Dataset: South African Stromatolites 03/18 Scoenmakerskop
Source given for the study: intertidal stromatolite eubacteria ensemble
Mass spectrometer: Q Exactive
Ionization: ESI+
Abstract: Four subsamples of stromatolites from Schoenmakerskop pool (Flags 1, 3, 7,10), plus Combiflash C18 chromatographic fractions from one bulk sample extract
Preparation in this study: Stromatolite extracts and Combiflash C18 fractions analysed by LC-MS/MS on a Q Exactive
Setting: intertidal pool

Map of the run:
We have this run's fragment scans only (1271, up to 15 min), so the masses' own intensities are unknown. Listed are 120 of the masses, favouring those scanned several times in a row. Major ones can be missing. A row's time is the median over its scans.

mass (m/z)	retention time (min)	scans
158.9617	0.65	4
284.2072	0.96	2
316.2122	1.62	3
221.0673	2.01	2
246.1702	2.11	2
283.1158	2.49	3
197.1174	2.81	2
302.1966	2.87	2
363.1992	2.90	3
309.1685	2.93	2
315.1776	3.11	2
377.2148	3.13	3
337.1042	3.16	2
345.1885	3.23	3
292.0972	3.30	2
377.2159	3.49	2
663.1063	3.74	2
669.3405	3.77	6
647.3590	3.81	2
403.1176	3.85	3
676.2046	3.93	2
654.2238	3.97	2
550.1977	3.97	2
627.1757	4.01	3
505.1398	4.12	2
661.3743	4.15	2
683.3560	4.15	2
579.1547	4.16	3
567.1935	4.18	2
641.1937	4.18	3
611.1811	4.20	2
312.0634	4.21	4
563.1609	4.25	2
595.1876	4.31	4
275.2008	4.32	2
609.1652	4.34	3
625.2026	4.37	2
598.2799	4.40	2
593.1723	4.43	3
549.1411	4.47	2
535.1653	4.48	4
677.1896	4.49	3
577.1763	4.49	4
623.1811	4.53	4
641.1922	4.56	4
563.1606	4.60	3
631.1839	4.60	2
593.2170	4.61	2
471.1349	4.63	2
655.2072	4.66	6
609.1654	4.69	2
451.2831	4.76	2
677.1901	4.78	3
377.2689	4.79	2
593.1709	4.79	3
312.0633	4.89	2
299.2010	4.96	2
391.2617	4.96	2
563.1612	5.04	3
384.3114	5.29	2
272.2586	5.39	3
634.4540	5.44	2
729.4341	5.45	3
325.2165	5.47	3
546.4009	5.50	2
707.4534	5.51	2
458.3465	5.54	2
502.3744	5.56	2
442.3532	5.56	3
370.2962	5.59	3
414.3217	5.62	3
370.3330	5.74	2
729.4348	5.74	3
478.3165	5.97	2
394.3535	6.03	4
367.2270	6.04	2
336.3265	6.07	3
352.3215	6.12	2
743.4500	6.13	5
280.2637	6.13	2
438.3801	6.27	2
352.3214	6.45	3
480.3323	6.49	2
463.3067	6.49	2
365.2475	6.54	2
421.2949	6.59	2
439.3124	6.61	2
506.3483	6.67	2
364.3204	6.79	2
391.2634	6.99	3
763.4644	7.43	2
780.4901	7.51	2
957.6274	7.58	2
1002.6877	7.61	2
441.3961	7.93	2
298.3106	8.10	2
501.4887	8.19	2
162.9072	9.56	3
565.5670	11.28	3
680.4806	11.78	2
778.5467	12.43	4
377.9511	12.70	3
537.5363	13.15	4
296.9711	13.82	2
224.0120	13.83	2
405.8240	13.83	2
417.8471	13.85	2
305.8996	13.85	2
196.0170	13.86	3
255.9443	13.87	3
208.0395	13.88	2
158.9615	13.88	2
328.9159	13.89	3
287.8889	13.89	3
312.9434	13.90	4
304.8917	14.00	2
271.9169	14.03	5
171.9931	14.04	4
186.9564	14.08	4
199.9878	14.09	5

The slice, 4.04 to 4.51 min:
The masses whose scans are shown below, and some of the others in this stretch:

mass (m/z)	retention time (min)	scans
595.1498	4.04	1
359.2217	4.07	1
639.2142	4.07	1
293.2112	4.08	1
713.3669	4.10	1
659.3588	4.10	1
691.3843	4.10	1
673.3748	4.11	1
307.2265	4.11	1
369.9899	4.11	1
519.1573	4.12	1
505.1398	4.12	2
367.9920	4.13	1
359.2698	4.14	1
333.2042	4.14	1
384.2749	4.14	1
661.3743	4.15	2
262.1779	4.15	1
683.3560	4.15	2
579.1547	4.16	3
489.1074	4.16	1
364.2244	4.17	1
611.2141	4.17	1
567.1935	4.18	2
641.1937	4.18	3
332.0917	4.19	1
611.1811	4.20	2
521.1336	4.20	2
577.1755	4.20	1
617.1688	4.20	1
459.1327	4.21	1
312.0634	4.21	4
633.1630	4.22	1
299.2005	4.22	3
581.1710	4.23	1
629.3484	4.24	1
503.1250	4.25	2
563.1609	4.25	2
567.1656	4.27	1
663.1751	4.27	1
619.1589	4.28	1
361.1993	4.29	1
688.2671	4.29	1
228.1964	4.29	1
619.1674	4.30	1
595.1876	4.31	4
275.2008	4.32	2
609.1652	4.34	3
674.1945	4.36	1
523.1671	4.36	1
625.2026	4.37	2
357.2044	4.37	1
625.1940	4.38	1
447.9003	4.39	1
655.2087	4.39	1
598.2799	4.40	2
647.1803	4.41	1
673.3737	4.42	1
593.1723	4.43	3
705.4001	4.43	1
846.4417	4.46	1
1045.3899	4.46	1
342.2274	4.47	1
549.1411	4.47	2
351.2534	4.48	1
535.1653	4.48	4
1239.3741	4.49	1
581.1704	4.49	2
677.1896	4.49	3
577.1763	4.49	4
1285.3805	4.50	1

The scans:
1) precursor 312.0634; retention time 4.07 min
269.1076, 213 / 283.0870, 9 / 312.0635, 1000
The ion is C18H11NNaO3+. Another ion of the same compound would help confirm this.

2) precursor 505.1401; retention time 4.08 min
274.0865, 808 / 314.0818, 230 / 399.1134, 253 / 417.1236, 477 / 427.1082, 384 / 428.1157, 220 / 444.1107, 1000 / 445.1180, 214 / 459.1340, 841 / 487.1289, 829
Ion C30H21N2O6+, likely [M+H]+ of C30H20N2O6; structure open. Confidence 0.80.
Annotated peaks: 274.0865: C18H12NO2+ | 314.0818: C20H12NO3+ (C10H9NO3 lost) | 399.1134: C27H15N2O2+ (C3H6O4 lost) | 417.1236: C27H17N2O3+ (C3H4O3 lost) | 427.1082: C28H15N2O3+ (C2H6O3 lost) | 428.1157: C28H16N2O3+• | 444.1107: C28H16N2O4+• | 445.1180: C28H17N2O4+ (C2H4O2 lost) | 459.1340: C29H19N2O4+ (CH2O2 lost) | 487.1289: C30H19N2O5+ (H2O lost)

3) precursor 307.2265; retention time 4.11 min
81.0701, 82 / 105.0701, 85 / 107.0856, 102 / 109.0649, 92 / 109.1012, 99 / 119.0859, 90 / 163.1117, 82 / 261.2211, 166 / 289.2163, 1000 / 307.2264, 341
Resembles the [M+H-2H2O]+ spectrum of FA 18:2;O3 (m/z 293.2111); the precursor differs by +CH2. That gives C19H31O3+. The formula is firmer than the structure.
Annotated peaks: 81.0701: C6H9+ | 105.0701: C8H9+ | 107.0856: C8H11+ | 109.0649: C7H9O+ (C12H22O2 lost) | 109.1012: C8H13+ (C11H18O3 lost) | 119.0859: C9H11+ (C10H20O3 lost) | 163.1117: C11H15O+ (C8H16O2 lost) | 261.2211: C18H29O+ (CH2O2 lost) | 289.2163: C19H29O2+ (H2O lost) | 307.2264: C19H31O3+ precursor

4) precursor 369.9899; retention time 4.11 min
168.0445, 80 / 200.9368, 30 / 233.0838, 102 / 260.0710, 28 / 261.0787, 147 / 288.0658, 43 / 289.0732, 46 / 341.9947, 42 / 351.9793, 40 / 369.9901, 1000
Neutral losses: H2O to 351.9793, CO to 341.9947. No confident formula. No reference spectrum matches.

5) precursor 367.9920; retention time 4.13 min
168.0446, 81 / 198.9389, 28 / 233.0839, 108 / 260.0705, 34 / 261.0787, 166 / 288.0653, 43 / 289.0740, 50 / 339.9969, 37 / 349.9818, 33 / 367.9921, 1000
Ion C18H11BrNO3+, likely [M+H]+ of C18H10BrNO3; structure open. Confidence 0.98.
Annotated peaks: 168.0446: C11H6NO+ (C7H5BrO2 lost) | 198.9389: C7H4BrO2+ (C11H7NO lost) | 233.0839: C16H11NO+• | 260.0705: C17H10NO2+ (CHBrO lost) | 261.0787: C17H11NO2+• | 288.0653: C18H10NO3+ (HBr lost) | 289.0740: C18H11NO3+• | 339.9969: C17H11BrNO2+ (CO lost) | 349.9818: C18H9BrNO2+ (H2O lost) | 367.9921: C18H11BrNO3+ precursor
Structure candidates for C18H10BrNO3 [M+H]+, most likely first: 3-[(6-bromo-4-oxochromen-3-yl)methylidene]-1H-indol-2-one, O=C1Nc2ccccc2C1=Cc1coc2ccc(Br)cc2c1=O: 0.18 | 5-bromo-2-(3-hydroxyquinolin-2-yl)indene-1,3-dione, O=C1c2ccc(Br)cc2C(=O)C1c1nc2ccccc2cc1O: 0.12 | C.I. Disperse Yellow 64, O=C1c2ccccc2C(=O)C1c1nc2ccccc2c(Br)c1O: 0.03 | other: 0.67

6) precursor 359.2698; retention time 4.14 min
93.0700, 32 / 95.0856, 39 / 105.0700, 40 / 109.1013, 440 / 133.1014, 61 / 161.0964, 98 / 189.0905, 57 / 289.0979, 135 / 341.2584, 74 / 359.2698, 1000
Ion formula probably C22H35N2O2+. Confidence 0.81.
Annotated peaks: 93.0700: C7H9+ | 95.0856: C7H11+ | 105.0700: C8H9+ | 109.1013: C8H13+ | 133.1014: C10H13+ | 161.0964: C11H13O+ (C11H22N2O lost) | 189.0905: C12H13O2+ (C10H22N2 lost) | 341.2584: C22H33N2O+ (H2O lost) | 359.2698: C22H35N2O2+ precursor
Structure candidates for C22H34N2O2 [M+H]+, most likely first: CC(CO)C1CCC2C3CCC4C(=[N+]=[N-])C(=O)CCC4(C)C3CCC12C: 0.31 | [C-]#[N+]C(C)(C)C1CCC(C)(C2CCC(C)(NC=O)C3CCC(C)=CC32)O1: 0.07 | CC(CO)C1CCC2C3CCC45C(C(=O)CCC4(C)C3CCC12C)[N+]5=[N-]: 0.04 | other: 0.58

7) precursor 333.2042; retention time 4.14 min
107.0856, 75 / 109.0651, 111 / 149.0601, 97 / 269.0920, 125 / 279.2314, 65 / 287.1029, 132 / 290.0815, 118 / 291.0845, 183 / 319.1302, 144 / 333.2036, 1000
By mass alone: 109.0651 C7H9O+, 107.0856 C8H11+. No confident formula. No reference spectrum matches.

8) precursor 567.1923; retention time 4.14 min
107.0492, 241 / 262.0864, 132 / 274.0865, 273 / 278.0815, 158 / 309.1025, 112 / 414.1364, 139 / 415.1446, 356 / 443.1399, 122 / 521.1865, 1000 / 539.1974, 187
Neutral losses: CO to 539.1974, CH2O2 to 521.1865. By mass alone: 107.0492 C7H7O+. Ranked ion formulas (unconfirmed): C36H27N2O5+ 0.48. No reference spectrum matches.

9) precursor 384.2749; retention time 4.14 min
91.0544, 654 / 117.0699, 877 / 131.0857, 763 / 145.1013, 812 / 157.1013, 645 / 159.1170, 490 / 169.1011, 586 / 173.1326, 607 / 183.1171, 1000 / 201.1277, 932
Ion C21H38NO5+, likely [M+NH4]+ of C21H34O5; structure open. Confidence 0.98.
Annotated peaks: 91.0544: C7H7+ | 117.0699: C9H9+ | 131.0857: C10H11+ | 145.1013: C11H13+ | 157.1013: C12H13+ | 159.1170: C12H15+ | 169.1011: C13H13+ | 173.1326: C13H17+ | 183.1171: C14H15+ | 201.1277: C14H17O+

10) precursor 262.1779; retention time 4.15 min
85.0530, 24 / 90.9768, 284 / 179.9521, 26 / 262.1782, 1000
The ion is C14H25NNaO2+. Another ion of the same compound would help confirm this.

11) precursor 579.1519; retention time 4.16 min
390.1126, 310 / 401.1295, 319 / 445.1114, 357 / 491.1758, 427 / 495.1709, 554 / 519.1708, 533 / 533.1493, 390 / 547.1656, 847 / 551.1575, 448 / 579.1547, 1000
Neutral losses: CO to 551.1575. Ranked ion formulas (unconfirmed): C21H32NaO17+ 0.11. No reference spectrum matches.

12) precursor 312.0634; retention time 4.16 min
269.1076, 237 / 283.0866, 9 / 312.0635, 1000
The ion is C18H11NNaO3+. Another ion of the same compound would help confirm this.

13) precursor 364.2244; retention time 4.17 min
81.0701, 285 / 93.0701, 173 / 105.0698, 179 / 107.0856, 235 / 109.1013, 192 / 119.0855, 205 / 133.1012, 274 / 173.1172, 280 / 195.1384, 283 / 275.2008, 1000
By mass alone: 173.1172 C9H17O3+, 133.1012 C10H13+, 119.0855 C9H11+, 109.1013 C8H13+, 107.0856 C8H11+, 105.0698 C8H9+, 93.0701 C7H9+, 81.0701 C6H9+. Ranked ion formulas (unconfirmed): C19H30N3O4+ 0.18. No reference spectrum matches.

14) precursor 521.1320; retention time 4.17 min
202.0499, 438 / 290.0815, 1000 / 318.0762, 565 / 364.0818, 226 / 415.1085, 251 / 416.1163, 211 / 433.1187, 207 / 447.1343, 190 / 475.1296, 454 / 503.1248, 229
Best formula C23H17FN8O6 as [M+H]+; not identified further.
Annotated peaks: 202.0499: C11H8NO3+ | 415.1085: C22H14FN5O3+• | 416.1163: C22H15FN5O3+ (CH3N3O3 lost) | 475.1296: C22H16FN8O4+ (CH2O2 lost) | 503.1248: C23H16FN8O5+ (H2O lost)

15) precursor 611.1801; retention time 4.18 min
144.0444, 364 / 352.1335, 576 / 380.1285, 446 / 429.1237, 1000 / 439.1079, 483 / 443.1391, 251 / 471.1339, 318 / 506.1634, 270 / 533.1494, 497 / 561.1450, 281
Ranked ion formulas (unconfirmed): C35H28N2NaO7+ 0.22. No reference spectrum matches.

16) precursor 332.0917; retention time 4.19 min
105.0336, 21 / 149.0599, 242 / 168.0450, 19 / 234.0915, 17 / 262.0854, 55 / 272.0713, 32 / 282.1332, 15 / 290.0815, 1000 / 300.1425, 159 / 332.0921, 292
Ion formula probably C20H14NO4+. Confidence 0.78.
Annotated peaks: 290.0815: C18H12NO3+ (C2H2O lost) | 332.0921: C20H14NO4+ precursor

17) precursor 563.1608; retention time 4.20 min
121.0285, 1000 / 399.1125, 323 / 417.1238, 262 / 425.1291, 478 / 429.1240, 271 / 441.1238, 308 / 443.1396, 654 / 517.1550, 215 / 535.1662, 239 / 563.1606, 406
Ion formula probably C36H23N2O5+. Confidence 0.70.
Annotated peaks: 121.0285: C7H5O2+ | 399.1125: C27H15N2O2+ (C9H8O3 lost) | 417.1238: C27H17N2O3+ (C9H6O2 lost) | 425.1291: C29H17N2O2+ (C7H6O3 lost) | 429.1240: C28H17N2O3+ (C8H6O2 lost) | 441.1238: C29H17N2O3+ (C7H6O2 lost) | 443.1396: C29H19N2O3+ (C7H4O2 lost) | 517.1550: C35H21N2O3+ (CH2O2 lost) | 535.1662: C35H23N2O4+ (CO lost) | 563.1606: C36H23N2O5+ precursor

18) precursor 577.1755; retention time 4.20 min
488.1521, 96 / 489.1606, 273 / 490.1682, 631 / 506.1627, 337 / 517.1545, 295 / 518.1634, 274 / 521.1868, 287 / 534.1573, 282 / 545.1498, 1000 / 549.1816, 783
Ion formula probably C37H25N2O5+. Confidence 0.52.
Annotated peaks: 489.1606: C34H21N2O2+ (C3H4O3 lost) | 490.1682: C34H22N2O2+• | 506.1627: C34H22N2O3+• | 517.1545: C35H21N2O3+ (C2H4O2 lost) | 518.1634: C35H22N2O3+• | 521.1868: C35H25N2O3+ (C2O2 lost) | 534.1573: C35H22N2O4+• | 545.1498: C36H21N2O4+ (CH4O lost) | 549.1816: C36H25N2O4+ (CO lost)

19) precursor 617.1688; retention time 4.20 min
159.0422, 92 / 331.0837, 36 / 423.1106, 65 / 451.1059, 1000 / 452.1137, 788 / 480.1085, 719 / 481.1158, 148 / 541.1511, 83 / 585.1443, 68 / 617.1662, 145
Ion C37H26N2NaO6+, likely [M+Na]+ of C37H26N2O6; structure open. Confidence 0.76.
Annotated peaks: 159.0422: C8H8NaO2+ | 423.1106: C27H16N2NaO2+ (C10H10O4 lost) | 451.1059: C28H16N2NaO3+ (C9H10O3 lost) | 452.1137: C27H18NO6+ (C10H8NNa lost) | 480.1085: C29H17N2NaO4+• | 481.1158: C29H18N2NaO4+ (C8H8O2 lost) | 541.1511: C35H22N2NaO3+ (C2H4O3 lost) | 585.1443: C36H22N2NaO5+ (CH4O lost) | 617.1662: C37H26N2NaO6+ precursor
Structure candidates for C37H26N2O6 [M+Na]+, most likely first: COC(c1ccc(O)cc1)C1(O)C(=O)C(=C2C(=O)C(=Cc3ccc(O)cc3)c3[nH]c4ccccc4c32)c2c1[nH]c1ccccc21 (in silico): 0.14 | COC1(C(O)c2ccc(O)cc2)C(=O)C(=C2C(=O)C(=Cc3ccc(O)cc3)c3[nH]c4ccccc4c32)c2c1[nH]c1ccccc21 (in silico): 0.03 | other: 0.83

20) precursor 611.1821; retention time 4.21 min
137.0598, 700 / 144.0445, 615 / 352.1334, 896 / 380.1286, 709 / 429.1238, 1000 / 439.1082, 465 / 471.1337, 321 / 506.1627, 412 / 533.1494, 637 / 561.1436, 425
Ranked ion formulas (unconfirmed): C37H27N2O7+ 0.42. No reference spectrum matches.

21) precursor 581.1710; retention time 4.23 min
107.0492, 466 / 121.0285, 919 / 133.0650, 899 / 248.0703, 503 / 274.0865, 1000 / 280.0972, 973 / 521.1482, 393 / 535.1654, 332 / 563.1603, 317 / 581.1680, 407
Ion formula probably C36H25N2O6+. This scan alone may not settle the call. Confidence 0.87.
Annotated peaks: 107.0492: C7H7O+ | 121.0285: C7H5O2+ | 133.0650: C9H9O+ | 248.0703: C16H10NO2+ | 274.0865: C18H12NO2+ | 280.0972: C17H14NO3+ | 521.1482: C34H21N2O4+ (C2H4O2 lost) | 535.1654: C35H23N2O4+ (CH2O2 lost) | 563.1603: C36H23N2O5+ (H2O lost) | 581.1680: C36H25N2O6+ precursor

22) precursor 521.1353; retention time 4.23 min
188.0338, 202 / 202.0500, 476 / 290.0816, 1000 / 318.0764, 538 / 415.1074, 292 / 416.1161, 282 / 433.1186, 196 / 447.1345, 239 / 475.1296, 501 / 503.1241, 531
Neutral losses: H2O to 503.1241, CH2O2 to 475.1296, C2H2O3 to 447.1345. Ranked ion formulas (unconfirmed): C30H21N2O7+ 0.75. If right, neutral C30H20N2O7, [M+H]+. Under C30H21N2O7+: assigned ions: 503.1241 C30H19N2O6+, 475.1296 C29H19N2O5+, 447.1345 C28H19N2O4+, 433.1186 C27H17N2O4+, 415.1074 C27H15N2O3+, 318.0764 C19H12NO4+, 290.0816 C18H12NO3+, 202.0500 C11H8NO3+, 188.0338 C10H6NO3+. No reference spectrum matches.

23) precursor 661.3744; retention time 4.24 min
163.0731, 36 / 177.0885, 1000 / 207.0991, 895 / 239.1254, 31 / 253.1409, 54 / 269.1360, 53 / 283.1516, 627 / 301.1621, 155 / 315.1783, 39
Ranked ion formulas (unconfirmed): C38H54NaO8+ 0.10. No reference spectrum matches.

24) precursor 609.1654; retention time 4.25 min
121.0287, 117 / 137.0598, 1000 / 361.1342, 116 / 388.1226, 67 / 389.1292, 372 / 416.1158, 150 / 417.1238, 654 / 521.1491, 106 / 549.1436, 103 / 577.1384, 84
Neutral losses: C2H4O2 to 549.1436. Ranked ion formulas (unconfirmed): C24H33O18+ 0.71; C37H25N2O7+ 0.14. If right, neutral C24H32O18, [M+H]+. Under C24H33O18+: fragments: 577.1384 C23H29O17+, 549.1436 C22H29O16+, 521.1491 C21H29O15+, 417.1238 C14H25O14+, 389.1292 C13H25O13+, 361.1342 C12H25O12+, 137.0598 C8H9O2+, 121.0287 C7H5O2+. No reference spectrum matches.

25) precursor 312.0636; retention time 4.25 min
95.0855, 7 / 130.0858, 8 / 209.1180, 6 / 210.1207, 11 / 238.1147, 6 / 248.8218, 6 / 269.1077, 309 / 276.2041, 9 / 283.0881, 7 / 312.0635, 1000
The ion is C18H11NNaO3+. Another ion of the same compound would help confirm this.

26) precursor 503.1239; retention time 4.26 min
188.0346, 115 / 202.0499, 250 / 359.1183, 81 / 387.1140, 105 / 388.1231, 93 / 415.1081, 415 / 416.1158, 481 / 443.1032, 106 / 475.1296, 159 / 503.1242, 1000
Comes out with scan 14, and the two masses fit one molecule, C23H17FN8O6, as [M+H]+ there and [M+H-H2O]+ here. From this scan alone: Neutral losses: CO to 475.1296, C2H4O2 to 443.1032. Ranked ion formulas (unconfirmed): C22H23N4O8S+ 0.10. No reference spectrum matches.

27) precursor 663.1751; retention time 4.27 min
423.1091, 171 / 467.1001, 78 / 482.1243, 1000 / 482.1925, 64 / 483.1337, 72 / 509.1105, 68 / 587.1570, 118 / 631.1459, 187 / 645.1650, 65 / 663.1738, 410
Ion formula probably C38H28N2NaO8+. Another ion of the same compound would help confirm this. Confidence 0.88.
Annotated peaks: 423.1091: C23H19O8+ | 467.1001: C28H16N2NaO4+ (C10H12O4 lost) | 482.1243: C28H20NO7+ (C10H8NNaO lost) | 482.1925: C37H24N+ (CH4NNaO8 lost) | 509.1105: C30H18N2NaO5+ (C8H10O3 lost) | 587.1570: C36H24N2NaO5+ (C2H4O3 lost) | 631.1459: C37H24N2NaO7+ (CH4O lost) | 645.1650: C38H26N2NaO7+ (H2O lost) | 663.1738: C38H28N2NaO8+ precursor

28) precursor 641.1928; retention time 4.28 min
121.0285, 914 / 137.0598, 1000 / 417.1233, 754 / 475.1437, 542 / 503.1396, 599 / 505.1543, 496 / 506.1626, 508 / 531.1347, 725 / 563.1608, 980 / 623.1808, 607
Neutral losses: H2O to 623.1808. Ranked ion formulas (unconfirmed): C25H37O19+ 0.80; C38H29N2O8+ 0.17. If right, neutral C25H36O19, [M+H]+. Under C25H37O19+: peaks explained: 623.1808 C25H35O18+, 563.1608 C23H31O16+, 531.1347 C22H27O15+, 505.1543 C21H29O14+, 503.1396 C21H27O14+, 475.1437 C20H27O13+, 417.1233 C14H25O14+, 137.0598 C8H9O2+, 121.0285 C7H5O2+. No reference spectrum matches.

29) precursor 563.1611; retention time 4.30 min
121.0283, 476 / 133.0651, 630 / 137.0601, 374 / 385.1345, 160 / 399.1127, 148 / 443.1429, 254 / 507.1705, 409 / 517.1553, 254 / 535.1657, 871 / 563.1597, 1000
Ion formula probably C36H23N2O5+. Confidence 0.62.
Annotated peaks: 121.0283: C7H5O2+ | 133.0651: C9H9O+ | 137.0601: C8H9O2+ | 385.1345: C27H17N2O+ (C9H6O4 lost) | 399.1127: C27H15N2O2+ (C9H8O3 lost) | 443.1429: C34H19O+ (C2H4N2O4 lost) | 507.1705: C34H23N2O3+ (C2O2 lost) | 517.1553: C35H21N2O3+ (CH2O2 lost) | 535.1657: C35H23N2O4+ (CO lost) | 563.1597: C36H23N2O5+ precursor

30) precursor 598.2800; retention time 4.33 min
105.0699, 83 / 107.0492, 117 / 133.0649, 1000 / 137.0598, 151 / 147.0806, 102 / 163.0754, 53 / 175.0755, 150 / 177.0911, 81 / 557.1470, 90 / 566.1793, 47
By mass alone: 107.0492 C7H7O+, 105.0699 C8H9+. Ranked ion formulas (unconfirmed): C36H40NO7+ 0.37. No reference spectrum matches.

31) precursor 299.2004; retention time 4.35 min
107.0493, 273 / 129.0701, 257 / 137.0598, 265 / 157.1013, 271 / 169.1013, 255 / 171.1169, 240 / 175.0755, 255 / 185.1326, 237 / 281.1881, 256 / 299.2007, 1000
The ion is C20H27O2+. Confidence 1.00.
Annotated peaks: 107.0493: C7H7O+ (C13H20O lost) | 129.0701: C10H9+ (C10H18O2 lost) | 137.0598: C8H9O2+ (C12H18 lost) | 157.1013: C12H13+ (C8H14O2 lost) | 169.1013: C13H13+ (C7H14O2 lost) | 171.1169: C13H15+ (C7H12O2 lost) | 175.0755: C11H11O2+ (C9H16 lost) | 185.1326: C14H17+ (C6H10O2 lost) | 299.2007: C20H27O2+ precursor

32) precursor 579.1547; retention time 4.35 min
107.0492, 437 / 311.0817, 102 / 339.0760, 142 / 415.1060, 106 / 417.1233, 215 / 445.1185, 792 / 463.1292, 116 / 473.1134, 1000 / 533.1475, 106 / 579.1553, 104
Ion formula probably C36H23N2O6+. This scan alone may not settle the call. Confidence 0.65.
Annotated peaks: 107.0492: C7H7O+ | 311.0817: C20H11N2O2+ | 339.0760: C21H11N2O3+ | 415.1060: C24H17NO6+• | 417.1233: C27H17N2O3+ (C9H6O3 lost) | 445.1185: C28H17N2O4+ (C8H6O2 lost) | 463.1292: C28H19N2O5+ (C8H4O lost) | 473.1134: C29H17N2O5+ (C7H6O lost) | 579.1553: C36H23N2O6+ precursor

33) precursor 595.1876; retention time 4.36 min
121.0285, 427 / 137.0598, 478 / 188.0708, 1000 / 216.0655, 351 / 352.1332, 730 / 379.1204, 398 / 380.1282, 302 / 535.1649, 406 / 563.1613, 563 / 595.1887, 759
Ion C37H27N2O6+, likely [M+H]+ of C37H26N2O6; structure open. Confidence 0.77.
Annotated peaks: 121.0285: C7H5O2+ | 137.0598: C8H9O2+ | 188.0708: C11H10NO2+ | 216.0655: C12H10NO3+ | 352.1332: C24H18NO2+ | 379.1204: C25H17NO3+• | 380.1282: C25H18NO3+ | 535.1649: C35H23N2O4+ (C2H4O2 lost) | 563.1613: C36H23N2O5+ (CH4O lost) | 595.1887: C37H27N2O6+ precursor

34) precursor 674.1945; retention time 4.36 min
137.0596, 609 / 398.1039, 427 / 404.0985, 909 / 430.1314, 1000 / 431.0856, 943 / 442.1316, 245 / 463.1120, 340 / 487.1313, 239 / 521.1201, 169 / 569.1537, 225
Ranked ion formulas (unconfirmed): C29H40NO13S2+ 0.67. Under C29H40NO13S2+: fragment formulas: 569.1537 C26H33O10S2+, 487.1313 C18H31O11S2+, 442.1316 C23H24NO6S+, 431.0856 C14H23O13S+, 137.0596 C8H9O2+. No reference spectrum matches.

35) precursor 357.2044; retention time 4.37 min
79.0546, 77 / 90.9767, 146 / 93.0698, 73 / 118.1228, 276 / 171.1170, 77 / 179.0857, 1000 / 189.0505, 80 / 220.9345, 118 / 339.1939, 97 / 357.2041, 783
By mass alone: 171.1170 C13H15+, 118.1228 C6H16NO+, 93.0698 C7H9+, 79.0546 C6H7+. No confident formula. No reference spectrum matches.

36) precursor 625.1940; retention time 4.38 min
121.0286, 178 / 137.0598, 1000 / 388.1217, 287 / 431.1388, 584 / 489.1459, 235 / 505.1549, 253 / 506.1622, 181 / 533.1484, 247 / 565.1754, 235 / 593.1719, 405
Ion C38H29N2O7+, likely [M+H]+ of C38H28N2O7; structure open. Confidence 0.89.
Annotated peaks: 121.0286: C7H5O2+ | 137.0598: C8H9O2+ | 388.1217: C26H16N2O2+• | 431.1388: C28H19N2O3+ (C10H10O4 lost) | 489.1459: C30H21N2O5+ (C8H8O2 lost) | 505.1549: C34H21N2O3+ (C4H8O4 lost) | 506.1622: C31H24NO6+ (C7H5NO lost) | 533.1484: C35H21N2O4+ (C3H8O3 lost) | 565.1754: C36H25N2O5+ (C2H4O2 lost) | 593.1719: C37H25N2O6+ (CH4O lost)
Structure candidates for C38H28N2O7 [M+H]+, most likely first: COC(c1ccc(O)cc1)C1(OC)C(=O)C(=C2C(=O)C(=Cc3ccc(O)cc3O)c3[nH]c4ccccc4c32)c2c1[nH]c1ccccc21 (in silico): 0.11 | COC(c1ccc(O)cc1)C1(OC)C(=O)C(=C2C(=O)C(=Cc3ccc(O)c(O)c3)c3[nH]c4ccccc4c32)c2c1[nH]c1ccccc21 (in silico): 0.03 | other: 0.86

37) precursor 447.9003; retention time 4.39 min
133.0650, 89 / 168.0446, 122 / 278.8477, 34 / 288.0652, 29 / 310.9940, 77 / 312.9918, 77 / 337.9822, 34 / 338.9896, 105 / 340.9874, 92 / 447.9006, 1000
No confident formula. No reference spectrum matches.

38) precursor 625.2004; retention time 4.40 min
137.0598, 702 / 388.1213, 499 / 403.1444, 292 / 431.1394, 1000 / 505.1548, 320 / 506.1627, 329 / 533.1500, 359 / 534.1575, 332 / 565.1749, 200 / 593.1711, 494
Ion C38H29N2O7+, likely [M+H]+ of C38H28N2O7; structure open. Confidence 0.92.
Annotated peaks: 137.0598: C8H9O2+ | 388.1213: C26H16N2O2+• | 403.1444: C27H19N2O2+ | 431.1394: C28H19N2O3+ (C10H10O4 lost) | 505.1548: C34H21N2O3+ (C4H8O4 lost) | 506.1627: C34H22N2O3+• | 533.1500: C35H21N2O4+ (C3H8O3 lost) | 565.1749: C36H25N2O5+ (C2H4O2 lost) | 593.1711: C37H25N2O6+ (CH4O lost)
Structure candidates for C38H28N2O7 [M+H]+, most likely first: COC(c1ccc(O)cc1)C1(OC)C(=O)C(=C2C(=O)C(=Cc3ccc(O)cc3O)c3[nH]c4ccccc4c32)c2c1[nH]c1ccccc21 (in silico): 0.11 | COC(c1ccc(O)cc1)C1(OC)C(=O)C(=C2C(=O)C(=Cc3ccc(O)c(O)c3)c3[nH]c4ccccc4c32)c2c1[nH]c1ccccc21 (in silico): 0.03 | other: 0.86

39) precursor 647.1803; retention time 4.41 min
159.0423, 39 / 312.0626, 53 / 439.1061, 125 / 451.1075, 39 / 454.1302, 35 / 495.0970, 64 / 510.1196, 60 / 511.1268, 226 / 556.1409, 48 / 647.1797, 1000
Ion C38H28N2NaO7+, likely [M+Na]+ of C38H28N2O7; structure open. Another ion of the same compound would help confirm this. Confidence 0.86.
Annotated peaks: 159.0423: C8H8NaO2+ | 312.0626: C18H11NNaO3+ | 439.1061: C27H16N2NaO3+ | 454.1302: C27H20NO6+ (C11H8NNaO lost) | 511.1268: C30H20N2NaO5+ (C8H8O2 lost) | 556.1409: C34H22NO7+ (C4H6NNa lost) | 647.1797: C38H28N2NaO7+ precursor

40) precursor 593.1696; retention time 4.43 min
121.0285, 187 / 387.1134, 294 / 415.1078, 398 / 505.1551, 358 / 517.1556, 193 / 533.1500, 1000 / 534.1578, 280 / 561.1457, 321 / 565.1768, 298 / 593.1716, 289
Ion formula probably C37H25N2O6+. Confidence 0.77.
Annotated peaks: 121.0285: C7H5O2+ | 387.1134: C26H15N2O2+ | 415.1078: C27H15N2O3+ (C10H10O3 lost) | 505.1551: C34H21N2O3+ (C3H4O3 lost) | 517.1556: C35H21N2O3+ (C2H4O3 lost) | 533.1500: C35H21N2O4+ (C2H4O2 lost) | 534.1578: C35H22N2O4+• | 561.1457: C36H21N2O5+ (CH4O lost) | 565.1768: C36H25N2O5+ (CO lost) | 593.1716: C37H25N2O6+ precursor

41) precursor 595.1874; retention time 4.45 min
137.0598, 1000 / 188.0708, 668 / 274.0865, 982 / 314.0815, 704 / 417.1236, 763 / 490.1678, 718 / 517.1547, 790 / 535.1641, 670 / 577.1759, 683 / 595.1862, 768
Ion C37H27N2O6+, likely [M+H]+ of C37H26N2O6; structure open. Confidence 0.85.
Annotated peaks: 137.0598: C8H9O2+ | 188.0708: C11H10NO2+ | 274.0865: C18H12NO2+ | 314.0815: C20H12NO3+ | 417.1236: C27H17N2O3+ (C10H10O3 lost) | 490.1678: C34H22N2O2+• | 517.1547: C35H21N2O3+ (C2H6O3 lost) | 535.1641: C35H23N2O4+ (C2H4O2 lost) | 577.1759: C37H25N2O5+ (H2O lost) | 595.1862: C37H27N2O6+ precursor

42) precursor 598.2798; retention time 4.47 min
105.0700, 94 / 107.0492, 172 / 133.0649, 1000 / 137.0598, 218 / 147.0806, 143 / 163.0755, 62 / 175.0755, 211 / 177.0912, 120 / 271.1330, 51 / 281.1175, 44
By mass alone: 107.0492 C7H7O+, 105.0700 C8H9+. Ranked ion formulas (unconfirmed): C36H40NO7+ 0.45. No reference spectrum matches.

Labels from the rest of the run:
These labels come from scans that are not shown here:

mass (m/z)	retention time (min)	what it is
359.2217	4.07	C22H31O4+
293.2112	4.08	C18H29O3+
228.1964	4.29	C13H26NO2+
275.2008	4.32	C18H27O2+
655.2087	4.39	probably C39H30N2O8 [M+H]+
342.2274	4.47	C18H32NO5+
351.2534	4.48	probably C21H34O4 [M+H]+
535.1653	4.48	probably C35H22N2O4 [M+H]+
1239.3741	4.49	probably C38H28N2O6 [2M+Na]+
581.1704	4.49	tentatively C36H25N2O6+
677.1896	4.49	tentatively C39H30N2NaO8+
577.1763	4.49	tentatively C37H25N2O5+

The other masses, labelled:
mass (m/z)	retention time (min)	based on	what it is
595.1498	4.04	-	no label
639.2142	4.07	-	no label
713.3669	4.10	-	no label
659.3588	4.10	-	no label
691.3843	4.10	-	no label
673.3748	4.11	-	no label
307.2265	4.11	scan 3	C19H31O3+
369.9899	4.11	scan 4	no label
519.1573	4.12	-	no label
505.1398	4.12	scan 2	probably C30H20N2O6 [M+H]+
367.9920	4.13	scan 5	probably C18H10BrNO3 [M+H]+
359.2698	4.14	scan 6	tentatively C22H35N2O2+
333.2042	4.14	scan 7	no label
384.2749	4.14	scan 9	probably C21H34O5 [M+NH4]+
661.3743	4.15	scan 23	no label
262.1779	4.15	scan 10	probably C14H25NNaO2+
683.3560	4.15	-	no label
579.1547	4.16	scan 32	tentatively C36H23N2O6+
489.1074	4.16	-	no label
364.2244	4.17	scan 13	no label
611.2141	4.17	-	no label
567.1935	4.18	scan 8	no label
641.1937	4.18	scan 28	no label
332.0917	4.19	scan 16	tentatively C20H14NO4+
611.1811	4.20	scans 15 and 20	no label
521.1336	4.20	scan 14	probably C23H17FN8O6 [M+H]+
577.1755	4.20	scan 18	tentatively C37H25N2O5+
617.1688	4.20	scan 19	probably C37H26N2O6 [M+Na]+
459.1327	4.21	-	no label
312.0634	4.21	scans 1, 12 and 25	probably C18H11NNaO3+
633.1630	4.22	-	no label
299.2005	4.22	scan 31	C20H27O2+
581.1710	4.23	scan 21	tentatively C36H25N2O6+
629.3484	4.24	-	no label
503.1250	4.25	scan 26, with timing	probably [M+H-H2O]+ of the molecule that gives 521.1336 (C23H17FN8O6)
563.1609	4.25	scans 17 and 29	tentatively C36H23N2O5+
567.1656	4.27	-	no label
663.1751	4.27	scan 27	tentatively C38H28N2NaO8+
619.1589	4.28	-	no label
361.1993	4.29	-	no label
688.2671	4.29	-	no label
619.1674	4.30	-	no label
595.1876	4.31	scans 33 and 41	probably C37H26N2O6 [M+H]+
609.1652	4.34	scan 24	no label
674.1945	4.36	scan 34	no label
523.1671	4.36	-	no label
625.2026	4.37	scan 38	probably C38H28N2O7 [M+H]+
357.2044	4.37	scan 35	no label
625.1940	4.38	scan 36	probably C38H28N2O7 [M+H]+
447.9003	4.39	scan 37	no label
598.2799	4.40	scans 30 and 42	no label
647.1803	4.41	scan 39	probably C38H28N2O7 [M+Na]+
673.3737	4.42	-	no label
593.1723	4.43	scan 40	tentatively C37H25N2O6+
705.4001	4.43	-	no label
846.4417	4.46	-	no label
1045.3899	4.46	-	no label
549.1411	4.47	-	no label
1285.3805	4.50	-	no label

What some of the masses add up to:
- At 4.20 min, 2 masses probably come from one molecule, C23H17FN8O6: 521.1336 [M+H]+ and 503.1250 [M+H-H2O]+.